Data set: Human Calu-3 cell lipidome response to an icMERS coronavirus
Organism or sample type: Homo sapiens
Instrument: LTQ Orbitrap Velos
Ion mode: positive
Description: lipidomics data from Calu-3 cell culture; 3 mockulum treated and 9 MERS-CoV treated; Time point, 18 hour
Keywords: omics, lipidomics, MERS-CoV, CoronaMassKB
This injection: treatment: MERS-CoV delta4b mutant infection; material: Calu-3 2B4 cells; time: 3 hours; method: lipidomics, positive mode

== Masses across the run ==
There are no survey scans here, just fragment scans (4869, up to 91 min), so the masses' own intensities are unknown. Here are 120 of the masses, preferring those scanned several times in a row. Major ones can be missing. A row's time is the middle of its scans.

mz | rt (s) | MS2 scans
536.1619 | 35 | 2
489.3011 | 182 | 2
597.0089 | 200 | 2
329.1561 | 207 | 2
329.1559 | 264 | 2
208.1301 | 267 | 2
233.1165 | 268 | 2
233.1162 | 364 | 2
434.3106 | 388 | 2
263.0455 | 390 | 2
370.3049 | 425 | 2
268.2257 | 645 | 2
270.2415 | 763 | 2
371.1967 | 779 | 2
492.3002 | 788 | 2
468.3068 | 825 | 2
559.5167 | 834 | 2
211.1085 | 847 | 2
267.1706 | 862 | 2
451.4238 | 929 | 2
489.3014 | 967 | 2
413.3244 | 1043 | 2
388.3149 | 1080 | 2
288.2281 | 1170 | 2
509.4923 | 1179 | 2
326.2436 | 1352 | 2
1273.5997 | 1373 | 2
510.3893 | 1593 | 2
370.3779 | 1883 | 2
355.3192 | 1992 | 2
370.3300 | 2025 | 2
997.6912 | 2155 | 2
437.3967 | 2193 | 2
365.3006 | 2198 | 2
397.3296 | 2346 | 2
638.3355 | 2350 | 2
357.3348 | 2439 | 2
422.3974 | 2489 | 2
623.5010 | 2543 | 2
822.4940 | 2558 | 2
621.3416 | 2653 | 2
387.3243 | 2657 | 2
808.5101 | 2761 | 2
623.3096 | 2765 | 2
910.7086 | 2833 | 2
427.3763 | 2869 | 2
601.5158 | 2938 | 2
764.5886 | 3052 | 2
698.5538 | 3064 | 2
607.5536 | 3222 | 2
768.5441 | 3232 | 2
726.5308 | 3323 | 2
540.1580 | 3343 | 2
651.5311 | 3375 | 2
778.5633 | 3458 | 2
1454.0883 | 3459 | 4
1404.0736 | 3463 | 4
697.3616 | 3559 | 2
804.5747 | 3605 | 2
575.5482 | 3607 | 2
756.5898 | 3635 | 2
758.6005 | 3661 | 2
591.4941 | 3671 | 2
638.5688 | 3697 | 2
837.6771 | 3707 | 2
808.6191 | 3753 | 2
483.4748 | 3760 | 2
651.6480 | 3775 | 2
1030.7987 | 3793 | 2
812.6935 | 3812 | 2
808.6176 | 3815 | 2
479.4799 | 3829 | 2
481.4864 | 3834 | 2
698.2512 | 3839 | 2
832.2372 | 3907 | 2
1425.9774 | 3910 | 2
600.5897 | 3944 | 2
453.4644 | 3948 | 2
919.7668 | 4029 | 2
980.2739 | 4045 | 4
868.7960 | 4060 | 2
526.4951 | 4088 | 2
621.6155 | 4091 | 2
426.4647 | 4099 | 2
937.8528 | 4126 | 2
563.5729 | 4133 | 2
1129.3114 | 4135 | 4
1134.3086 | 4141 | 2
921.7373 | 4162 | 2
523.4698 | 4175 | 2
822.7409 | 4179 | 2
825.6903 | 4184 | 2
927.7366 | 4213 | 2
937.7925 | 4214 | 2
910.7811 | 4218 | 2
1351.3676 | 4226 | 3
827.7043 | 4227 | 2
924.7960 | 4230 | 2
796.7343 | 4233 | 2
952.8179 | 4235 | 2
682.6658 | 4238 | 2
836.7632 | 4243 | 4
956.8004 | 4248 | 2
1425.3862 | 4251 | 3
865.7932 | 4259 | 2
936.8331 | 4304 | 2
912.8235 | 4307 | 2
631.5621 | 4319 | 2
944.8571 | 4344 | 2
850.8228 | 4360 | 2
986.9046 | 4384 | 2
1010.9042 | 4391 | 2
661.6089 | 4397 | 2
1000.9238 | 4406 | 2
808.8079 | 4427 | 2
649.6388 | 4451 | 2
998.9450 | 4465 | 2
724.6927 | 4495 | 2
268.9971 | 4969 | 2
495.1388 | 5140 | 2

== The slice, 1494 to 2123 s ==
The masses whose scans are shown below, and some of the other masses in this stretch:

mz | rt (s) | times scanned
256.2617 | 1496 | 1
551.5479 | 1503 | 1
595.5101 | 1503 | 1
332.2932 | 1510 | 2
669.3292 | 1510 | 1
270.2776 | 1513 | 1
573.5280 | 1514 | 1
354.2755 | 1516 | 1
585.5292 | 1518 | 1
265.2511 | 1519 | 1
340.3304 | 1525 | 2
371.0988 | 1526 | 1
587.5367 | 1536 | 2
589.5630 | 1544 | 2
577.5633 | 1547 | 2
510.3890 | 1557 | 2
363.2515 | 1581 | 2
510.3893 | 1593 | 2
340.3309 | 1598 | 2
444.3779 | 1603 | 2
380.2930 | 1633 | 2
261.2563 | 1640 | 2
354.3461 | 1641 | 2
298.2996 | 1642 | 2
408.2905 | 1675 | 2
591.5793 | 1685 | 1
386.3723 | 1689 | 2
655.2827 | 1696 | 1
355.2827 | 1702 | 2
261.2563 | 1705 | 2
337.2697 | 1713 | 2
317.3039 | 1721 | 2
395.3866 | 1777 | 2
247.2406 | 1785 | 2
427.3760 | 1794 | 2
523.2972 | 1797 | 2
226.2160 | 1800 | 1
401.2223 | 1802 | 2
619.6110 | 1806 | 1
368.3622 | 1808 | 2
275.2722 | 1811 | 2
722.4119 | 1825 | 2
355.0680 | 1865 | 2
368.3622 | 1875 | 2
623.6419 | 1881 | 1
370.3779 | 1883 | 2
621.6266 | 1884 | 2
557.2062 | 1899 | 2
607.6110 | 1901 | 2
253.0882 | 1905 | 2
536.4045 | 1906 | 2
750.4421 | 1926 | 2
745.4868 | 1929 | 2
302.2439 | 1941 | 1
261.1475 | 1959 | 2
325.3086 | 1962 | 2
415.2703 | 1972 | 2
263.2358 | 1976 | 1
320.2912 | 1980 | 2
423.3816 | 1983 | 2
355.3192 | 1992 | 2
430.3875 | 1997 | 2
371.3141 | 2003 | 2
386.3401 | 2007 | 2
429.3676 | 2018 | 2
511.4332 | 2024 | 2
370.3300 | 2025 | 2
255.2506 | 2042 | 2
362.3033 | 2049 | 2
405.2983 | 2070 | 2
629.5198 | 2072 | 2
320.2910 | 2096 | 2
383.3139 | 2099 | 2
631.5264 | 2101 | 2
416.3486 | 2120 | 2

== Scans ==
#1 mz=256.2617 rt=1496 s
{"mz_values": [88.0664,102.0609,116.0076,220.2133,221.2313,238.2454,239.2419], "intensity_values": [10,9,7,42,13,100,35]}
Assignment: Tentative composition C16H34NO+. This scan alone may not settle the call. Much of the strong signal is not assigned to this ion.

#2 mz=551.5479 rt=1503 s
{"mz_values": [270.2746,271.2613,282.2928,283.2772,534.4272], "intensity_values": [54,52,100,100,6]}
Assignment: The ion is C35H71N2O2+. This scan alone may not settle the call.

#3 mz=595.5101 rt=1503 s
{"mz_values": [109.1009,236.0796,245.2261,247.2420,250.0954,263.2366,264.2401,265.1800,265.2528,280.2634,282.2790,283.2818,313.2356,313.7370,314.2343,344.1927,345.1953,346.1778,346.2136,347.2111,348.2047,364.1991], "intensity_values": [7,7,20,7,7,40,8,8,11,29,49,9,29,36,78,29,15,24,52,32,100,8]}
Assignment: Fragments with one fitting formula: 109.1009 C8H13+. No confident formula. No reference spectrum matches.

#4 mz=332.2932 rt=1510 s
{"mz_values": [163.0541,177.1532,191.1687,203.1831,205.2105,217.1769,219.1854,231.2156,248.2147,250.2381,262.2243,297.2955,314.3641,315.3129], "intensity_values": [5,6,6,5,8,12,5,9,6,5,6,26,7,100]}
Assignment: The ion is C22H38NO+. This scan alone may not settle the call. Much of the strong signal is not assigned to this ion.

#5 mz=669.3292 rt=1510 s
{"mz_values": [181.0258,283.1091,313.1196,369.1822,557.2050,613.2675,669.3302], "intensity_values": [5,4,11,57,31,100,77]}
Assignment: Losses from the precursor: C4H8 to 613.2675. Candidate ion formulas, none certain: C41H46N2NaO5+, score 0.15. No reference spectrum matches.

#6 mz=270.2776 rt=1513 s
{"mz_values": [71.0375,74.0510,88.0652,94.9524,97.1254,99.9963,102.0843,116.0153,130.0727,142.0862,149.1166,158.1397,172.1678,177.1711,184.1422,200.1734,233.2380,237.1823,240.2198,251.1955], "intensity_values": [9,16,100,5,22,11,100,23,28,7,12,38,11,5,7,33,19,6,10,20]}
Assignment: No confident formula. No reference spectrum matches.

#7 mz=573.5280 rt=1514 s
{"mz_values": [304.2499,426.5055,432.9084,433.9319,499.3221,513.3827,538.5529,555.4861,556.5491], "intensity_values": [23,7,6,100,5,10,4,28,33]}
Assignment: Tentative composition C35H70N2NaO2+. This ion alone may not settle the call. Much of the strong signal is not assigned to this ion.

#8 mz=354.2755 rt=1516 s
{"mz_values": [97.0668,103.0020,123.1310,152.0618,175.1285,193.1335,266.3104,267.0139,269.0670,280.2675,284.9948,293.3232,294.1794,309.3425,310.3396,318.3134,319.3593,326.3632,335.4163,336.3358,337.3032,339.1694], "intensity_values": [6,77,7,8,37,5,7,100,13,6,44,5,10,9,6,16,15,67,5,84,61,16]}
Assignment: Tentative composition C22H37NNaO+. This ion alone may not settle the call.

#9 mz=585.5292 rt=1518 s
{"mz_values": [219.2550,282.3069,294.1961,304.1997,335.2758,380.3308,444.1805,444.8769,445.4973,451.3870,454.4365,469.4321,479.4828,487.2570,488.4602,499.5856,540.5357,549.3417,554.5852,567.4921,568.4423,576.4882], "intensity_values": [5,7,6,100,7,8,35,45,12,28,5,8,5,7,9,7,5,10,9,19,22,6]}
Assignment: The ion is C36H70N2NaO2+. This ion alone may not settle the call. Much of the strong signal is not assigned to this ion.

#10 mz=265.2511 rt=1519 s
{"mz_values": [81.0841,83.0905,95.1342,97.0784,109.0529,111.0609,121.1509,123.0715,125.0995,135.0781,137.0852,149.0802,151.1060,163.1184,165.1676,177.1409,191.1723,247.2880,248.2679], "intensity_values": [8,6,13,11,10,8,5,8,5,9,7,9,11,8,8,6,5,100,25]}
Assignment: The ion is C18H33O+. This scan alone may not settle the call. Much of the strong signal is not assigned to this ion.

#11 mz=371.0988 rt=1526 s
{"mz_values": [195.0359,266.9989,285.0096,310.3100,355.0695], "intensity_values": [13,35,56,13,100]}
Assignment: Reads as siloxane background ion. (p = 0.95)

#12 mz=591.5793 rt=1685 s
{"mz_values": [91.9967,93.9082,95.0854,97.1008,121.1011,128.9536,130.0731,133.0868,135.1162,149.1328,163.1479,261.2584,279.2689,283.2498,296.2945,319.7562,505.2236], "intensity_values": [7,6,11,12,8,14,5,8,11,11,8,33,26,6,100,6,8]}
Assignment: Fragment formulas: 296.2945 C19H38NO+, 279.2689 C19H35O+, 261.2584 C19H33+. The ion is C38H75N2O2+. (p = 0.98)

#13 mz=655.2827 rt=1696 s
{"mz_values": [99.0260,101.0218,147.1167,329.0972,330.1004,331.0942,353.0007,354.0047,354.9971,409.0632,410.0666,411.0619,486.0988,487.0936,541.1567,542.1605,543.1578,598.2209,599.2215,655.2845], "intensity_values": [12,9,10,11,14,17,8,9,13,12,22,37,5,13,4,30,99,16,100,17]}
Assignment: Losses from the precursor: C4H8 to 599.2215. Fragments with one fitting formula: 147.1167 C11H15+. No confident formula. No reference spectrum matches.

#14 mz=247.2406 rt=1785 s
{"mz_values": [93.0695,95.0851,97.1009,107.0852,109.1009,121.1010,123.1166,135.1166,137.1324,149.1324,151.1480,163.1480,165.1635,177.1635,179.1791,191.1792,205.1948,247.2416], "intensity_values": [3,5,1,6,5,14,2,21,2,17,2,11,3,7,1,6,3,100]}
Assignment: The ion is C18H31+. Possibly formed in the source. (p = 1.00)

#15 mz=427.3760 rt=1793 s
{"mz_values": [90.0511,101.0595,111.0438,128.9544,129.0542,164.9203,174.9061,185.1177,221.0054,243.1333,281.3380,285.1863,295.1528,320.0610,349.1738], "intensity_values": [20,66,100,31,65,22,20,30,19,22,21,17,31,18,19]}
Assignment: Fragment formulas: 111.0438 C6H7O2+, 101.0595 C5H9O2+. Ion C26H51O4+, likely [M+H]+ of C26H50O4; structure open. (p = 0.94). Likely class: Fatty Acyls.
Possible structures for C26H50O4 [M+H]+ (probability): 13% bis(8-methylnonyl) hexanedioate, CC(C)CCCCCCCOC(=O)CCCCC(=O)OCCCCCCCC(C)C; 7% Dioctyl sebacate, CCCCCCCCOC(=O)CCCCCCCCC(=O)OCCCCCCCC; 5% didecyl hexanedioate, CCCCCCCCCCOC(=O)CCCCC(=O)OCCCCCCCCCC; 5% 6-O-pentadecyl 1-O-pentyl hexanedioate, CCCCCCCCCCCCCCCOC(=O)CCCCC(=O)OCCCCC; 70% not listed

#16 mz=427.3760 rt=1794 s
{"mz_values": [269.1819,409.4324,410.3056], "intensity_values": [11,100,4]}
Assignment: The ion is C26H51O4+. This scan alone may not settle the call. Much of the strong signal is not assigned to this ion.

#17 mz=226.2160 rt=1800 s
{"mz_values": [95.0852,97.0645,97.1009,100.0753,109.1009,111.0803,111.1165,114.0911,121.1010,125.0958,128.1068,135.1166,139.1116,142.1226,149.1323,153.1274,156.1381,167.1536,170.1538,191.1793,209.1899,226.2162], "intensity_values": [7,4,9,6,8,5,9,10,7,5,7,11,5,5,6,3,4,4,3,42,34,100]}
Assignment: The ion is C14H28NO+. (p = 0.92) Likely class: Fatty Acyls.

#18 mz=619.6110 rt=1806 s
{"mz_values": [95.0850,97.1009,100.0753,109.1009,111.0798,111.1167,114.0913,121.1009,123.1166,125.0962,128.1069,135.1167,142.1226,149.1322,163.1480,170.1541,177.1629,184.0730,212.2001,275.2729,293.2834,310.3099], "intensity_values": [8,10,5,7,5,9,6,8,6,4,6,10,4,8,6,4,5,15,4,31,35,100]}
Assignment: The ion is C40H79N2O2+. (p = 0.93)

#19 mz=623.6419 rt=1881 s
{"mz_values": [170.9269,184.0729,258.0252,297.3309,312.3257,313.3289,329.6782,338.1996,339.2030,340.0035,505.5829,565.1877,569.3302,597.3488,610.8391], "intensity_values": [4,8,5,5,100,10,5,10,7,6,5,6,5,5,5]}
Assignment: Tentative composition C40H83N2O2+. (p = 0.69)

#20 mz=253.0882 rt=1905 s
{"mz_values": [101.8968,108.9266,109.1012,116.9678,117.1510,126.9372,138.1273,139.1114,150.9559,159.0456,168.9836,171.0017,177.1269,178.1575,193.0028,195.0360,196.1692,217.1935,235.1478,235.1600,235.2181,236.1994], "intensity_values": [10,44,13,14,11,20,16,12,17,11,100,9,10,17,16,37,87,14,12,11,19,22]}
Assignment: Fragments with one fitting formula: 109.1012 C8H13+. No confident formula. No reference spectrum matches.

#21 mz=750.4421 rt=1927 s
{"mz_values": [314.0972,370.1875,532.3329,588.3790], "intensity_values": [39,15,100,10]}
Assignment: Ion C44H61N3NaO6+, likely [M+Na]+ of C44H61N3O6; structure open. This scan alone may not settle the call. (p = 0.79).
Possible structures for C44H61N3O6 [M+Na]+ (probability): 17% CC(C)(C)c1cc(Cn2c(=O)n(Cc3cc(C(C)(C)C)c(O)c(C(C)(C)C)c3)c(=O)n(Cc3cc(C(C)(C)C)c(O)c(C(C)(C)C)c3)c2=O)ccc1O; 83% not listed

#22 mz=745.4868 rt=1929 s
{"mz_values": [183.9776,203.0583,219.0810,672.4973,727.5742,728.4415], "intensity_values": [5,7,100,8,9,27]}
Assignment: Elutes with scan 21, and together they fit one molecule, C44H61N3O6, as [M+Na]+ there and [M+NH4]+ here. Tentatively CC(C)(C)c1cc(O)ccc1Cn1c(=O)n(Cc2cc(C(C)(C)C)c(O)c(C(C)(C)C)c2)c(=O)n(Cc2cc(C(C)(C)C)c(O)c(C(C)(C)C)c2)c1=O or a related isomer (C44H61N3O6, [M+NH4]+). This ion alone may not settle the call. (p = 0.51)

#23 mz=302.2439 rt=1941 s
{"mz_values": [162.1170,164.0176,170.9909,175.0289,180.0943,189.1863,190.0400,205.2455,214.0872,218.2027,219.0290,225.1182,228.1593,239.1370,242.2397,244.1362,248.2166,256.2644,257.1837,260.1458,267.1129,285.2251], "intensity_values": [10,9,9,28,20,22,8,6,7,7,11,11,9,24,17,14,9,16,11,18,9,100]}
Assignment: The ion is C18H33NNaO+. This ion alone may not settle the call. Much of the strong signal is not assigned to this ion.

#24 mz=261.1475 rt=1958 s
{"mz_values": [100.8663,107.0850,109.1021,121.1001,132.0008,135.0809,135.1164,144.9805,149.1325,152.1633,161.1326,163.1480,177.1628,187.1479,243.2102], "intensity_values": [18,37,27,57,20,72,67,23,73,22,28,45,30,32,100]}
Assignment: Losses from the precursor: C2H2O3 to 187.1479. Tentative composition C16H21O3+. (p = 0.81)

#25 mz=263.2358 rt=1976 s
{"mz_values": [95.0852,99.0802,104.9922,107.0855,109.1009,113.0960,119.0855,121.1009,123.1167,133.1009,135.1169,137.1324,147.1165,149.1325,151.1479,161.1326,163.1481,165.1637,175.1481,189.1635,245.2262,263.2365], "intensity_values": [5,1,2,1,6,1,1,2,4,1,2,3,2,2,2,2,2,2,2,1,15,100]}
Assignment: Losses from the precursor: H2O to 245.2262. Likely the lipid FA 18:2 (C18H32O2, [M+H-H2O]+). (p = 0.71)

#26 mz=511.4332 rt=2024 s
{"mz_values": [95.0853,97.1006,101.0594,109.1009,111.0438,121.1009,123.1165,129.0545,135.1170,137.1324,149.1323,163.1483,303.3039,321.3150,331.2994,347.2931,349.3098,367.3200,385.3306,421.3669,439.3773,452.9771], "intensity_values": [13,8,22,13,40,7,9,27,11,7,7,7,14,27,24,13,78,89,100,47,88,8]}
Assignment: Fragments: 439.3773 C27H51O4+, 385.3306 C23H45O4+, 367.3200 C23H43O3+, 349.3098 C23H41O2+. Tentative composition C31H59O5+. (p = 0.70)

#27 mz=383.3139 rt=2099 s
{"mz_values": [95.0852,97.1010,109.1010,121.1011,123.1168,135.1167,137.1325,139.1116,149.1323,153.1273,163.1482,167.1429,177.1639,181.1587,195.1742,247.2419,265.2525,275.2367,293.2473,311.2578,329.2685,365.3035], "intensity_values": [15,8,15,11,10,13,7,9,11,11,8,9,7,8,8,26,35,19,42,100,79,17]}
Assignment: Assigned product ions: 329.2685 C19H37O4+, 311.2578 C19H35O3+, 293.2473 C19H33O2+, 265.2525 C18H33O+. The ion is C23H43O4+. (p = 0.98)

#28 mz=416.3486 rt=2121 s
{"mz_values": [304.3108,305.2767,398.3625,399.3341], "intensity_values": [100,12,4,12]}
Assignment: Candidate ion formulas, none certain: C27H46NO2+, score 0.24. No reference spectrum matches.

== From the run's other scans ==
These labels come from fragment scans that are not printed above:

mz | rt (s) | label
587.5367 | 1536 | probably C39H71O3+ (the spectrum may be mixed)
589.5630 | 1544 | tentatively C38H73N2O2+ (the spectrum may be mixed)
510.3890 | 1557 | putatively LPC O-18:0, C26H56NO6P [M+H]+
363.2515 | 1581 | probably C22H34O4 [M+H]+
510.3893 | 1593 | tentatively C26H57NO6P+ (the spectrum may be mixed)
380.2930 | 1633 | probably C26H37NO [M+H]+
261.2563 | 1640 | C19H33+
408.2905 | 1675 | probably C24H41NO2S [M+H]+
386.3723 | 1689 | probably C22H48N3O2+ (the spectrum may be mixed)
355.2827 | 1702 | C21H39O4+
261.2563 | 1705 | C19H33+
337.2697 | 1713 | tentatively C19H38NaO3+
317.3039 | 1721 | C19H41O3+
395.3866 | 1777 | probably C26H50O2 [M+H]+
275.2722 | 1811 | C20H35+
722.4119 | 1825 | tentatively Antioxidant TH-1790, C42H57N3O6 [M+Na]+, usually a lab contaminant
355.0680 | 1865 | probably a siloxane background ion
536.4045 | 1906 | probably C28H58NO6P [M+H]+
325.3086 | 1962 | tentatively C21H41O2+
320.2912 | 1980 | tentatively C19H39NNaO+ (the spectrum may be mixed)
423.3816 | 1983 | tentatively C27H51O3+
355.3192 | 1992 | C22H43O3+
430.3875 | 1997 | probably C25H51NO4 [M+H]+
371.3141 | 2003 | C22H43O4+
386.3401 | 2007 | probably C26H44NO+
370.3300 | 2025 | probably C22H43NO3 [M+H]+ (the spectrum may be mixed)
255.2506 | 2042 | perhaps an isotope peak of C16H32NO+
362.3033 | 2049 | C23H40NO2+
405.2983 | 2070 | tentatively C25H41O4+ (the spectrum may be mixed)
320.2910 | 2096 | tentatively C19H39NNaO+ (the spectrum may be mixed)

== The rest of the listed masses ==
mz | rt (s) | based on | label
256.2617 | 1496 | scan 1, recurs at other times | tentatively C16H34NO+ (the spectrum may be mixed) (perhaps background, or a peak's tail)
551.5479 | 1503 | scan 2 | probably C35H71N2O2+
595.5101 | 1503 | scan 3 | no label
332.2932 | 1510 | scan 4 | probably C22H38NO+ (the spectrum may be mixed)
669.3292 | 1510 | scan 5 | no label
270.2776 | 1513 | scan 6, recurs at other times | no label (perhaps background, or a peak's tail)
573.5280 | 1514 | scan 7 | tentatively C35H70N2NaO2+ (the spectrum may be mixed)
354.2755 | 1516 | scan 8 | tentatively C22H37NNaO+
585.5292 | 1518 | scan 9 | probably C36H70N2NaO2+ (the spectrum may be mixed)
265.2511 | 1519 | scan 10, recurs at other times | probably C18H33O+ (the spectrum may be mixed) (perhaps background, or a peak's tail)
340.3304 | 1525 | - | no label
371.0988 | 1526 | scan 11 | probably a siloxane background ion
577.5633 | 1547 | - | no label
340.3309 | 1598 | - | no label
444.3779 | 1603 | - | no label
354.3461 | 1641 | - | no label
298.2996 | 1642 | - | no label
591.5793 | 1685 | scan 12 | C38H75N2O2+
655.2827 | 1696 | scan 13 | no label
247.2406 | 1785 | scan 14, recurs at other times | C18H31+ (perhaps background, or a peak's tail)
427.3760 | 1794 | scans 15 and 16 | probably C26H50O4 [M+H]+
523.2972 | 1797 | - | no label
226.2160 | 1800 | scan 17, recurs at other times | C14H28NO+ (perhaps background, or a peak's tail)
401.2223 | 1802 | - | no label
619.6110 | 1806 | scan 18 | C40H79N2O2+
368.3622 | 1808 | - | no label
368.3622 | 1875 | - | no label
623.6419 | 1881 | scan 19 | tentatively C40H83N2O2+
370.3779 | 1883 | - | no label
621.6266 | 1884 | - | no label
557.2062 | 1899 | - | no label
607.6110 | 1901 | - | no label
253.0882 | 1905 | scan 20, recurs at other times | no label (perhaps background, or a peak's tail)
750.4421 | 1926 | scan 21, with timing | probably [M+Na]+ of the molecule that gives 745.4868 (C44H61N3O6), usually a lab contaminant
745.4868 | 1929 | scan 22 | tentatively CC(C)(C)c1cc(O)ccc1Cn1c(=O)n(Cc2cc(C(C)(C)C)c(O)c(C(C)(C)C)c2)c(=O)n(Cc2cc(C(C)(C)C)c(O)c(C(C)(C)C)c2)c1=O or an isomer, C44H61N3O6 [M+NH4]+, usually a lab contaminant
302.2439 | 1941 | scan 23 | probably C18H33NNaO+ (the spectrum may be mixed)
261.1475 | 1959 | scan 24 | tentatively C16H21O3+
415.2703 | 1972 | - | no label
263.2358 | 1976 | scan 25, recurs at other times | likely FA 18:2, C18H32O2 [M+H-H2O]+ (perhaps background, or a peak's tail)
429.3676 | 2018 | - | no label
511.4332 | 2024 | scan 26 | tentatively C31H59O5+
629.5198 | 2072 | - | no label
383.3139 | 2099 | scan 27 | C23H43O4+
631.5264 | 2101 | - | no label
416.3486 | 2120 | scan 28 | no label

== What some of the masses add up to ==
- At 1929 s, 2 masses probably come from one molecule, tentatively CC(C)(C)c1cc(O)ccc1Cn1c(=O)n(Cc2cc(C(C)(C)C)c(O)c(C(C)(C)C)c2)c(=O)n(Cc2cc(C(C)(C)C)c(O)c(C(C)(C)C)c2)c1=O or an isomer (C44H61N3O6), usually a lab contaminant: 745.4868 [M+NH4]+ and 750.4421 [M+Na]+.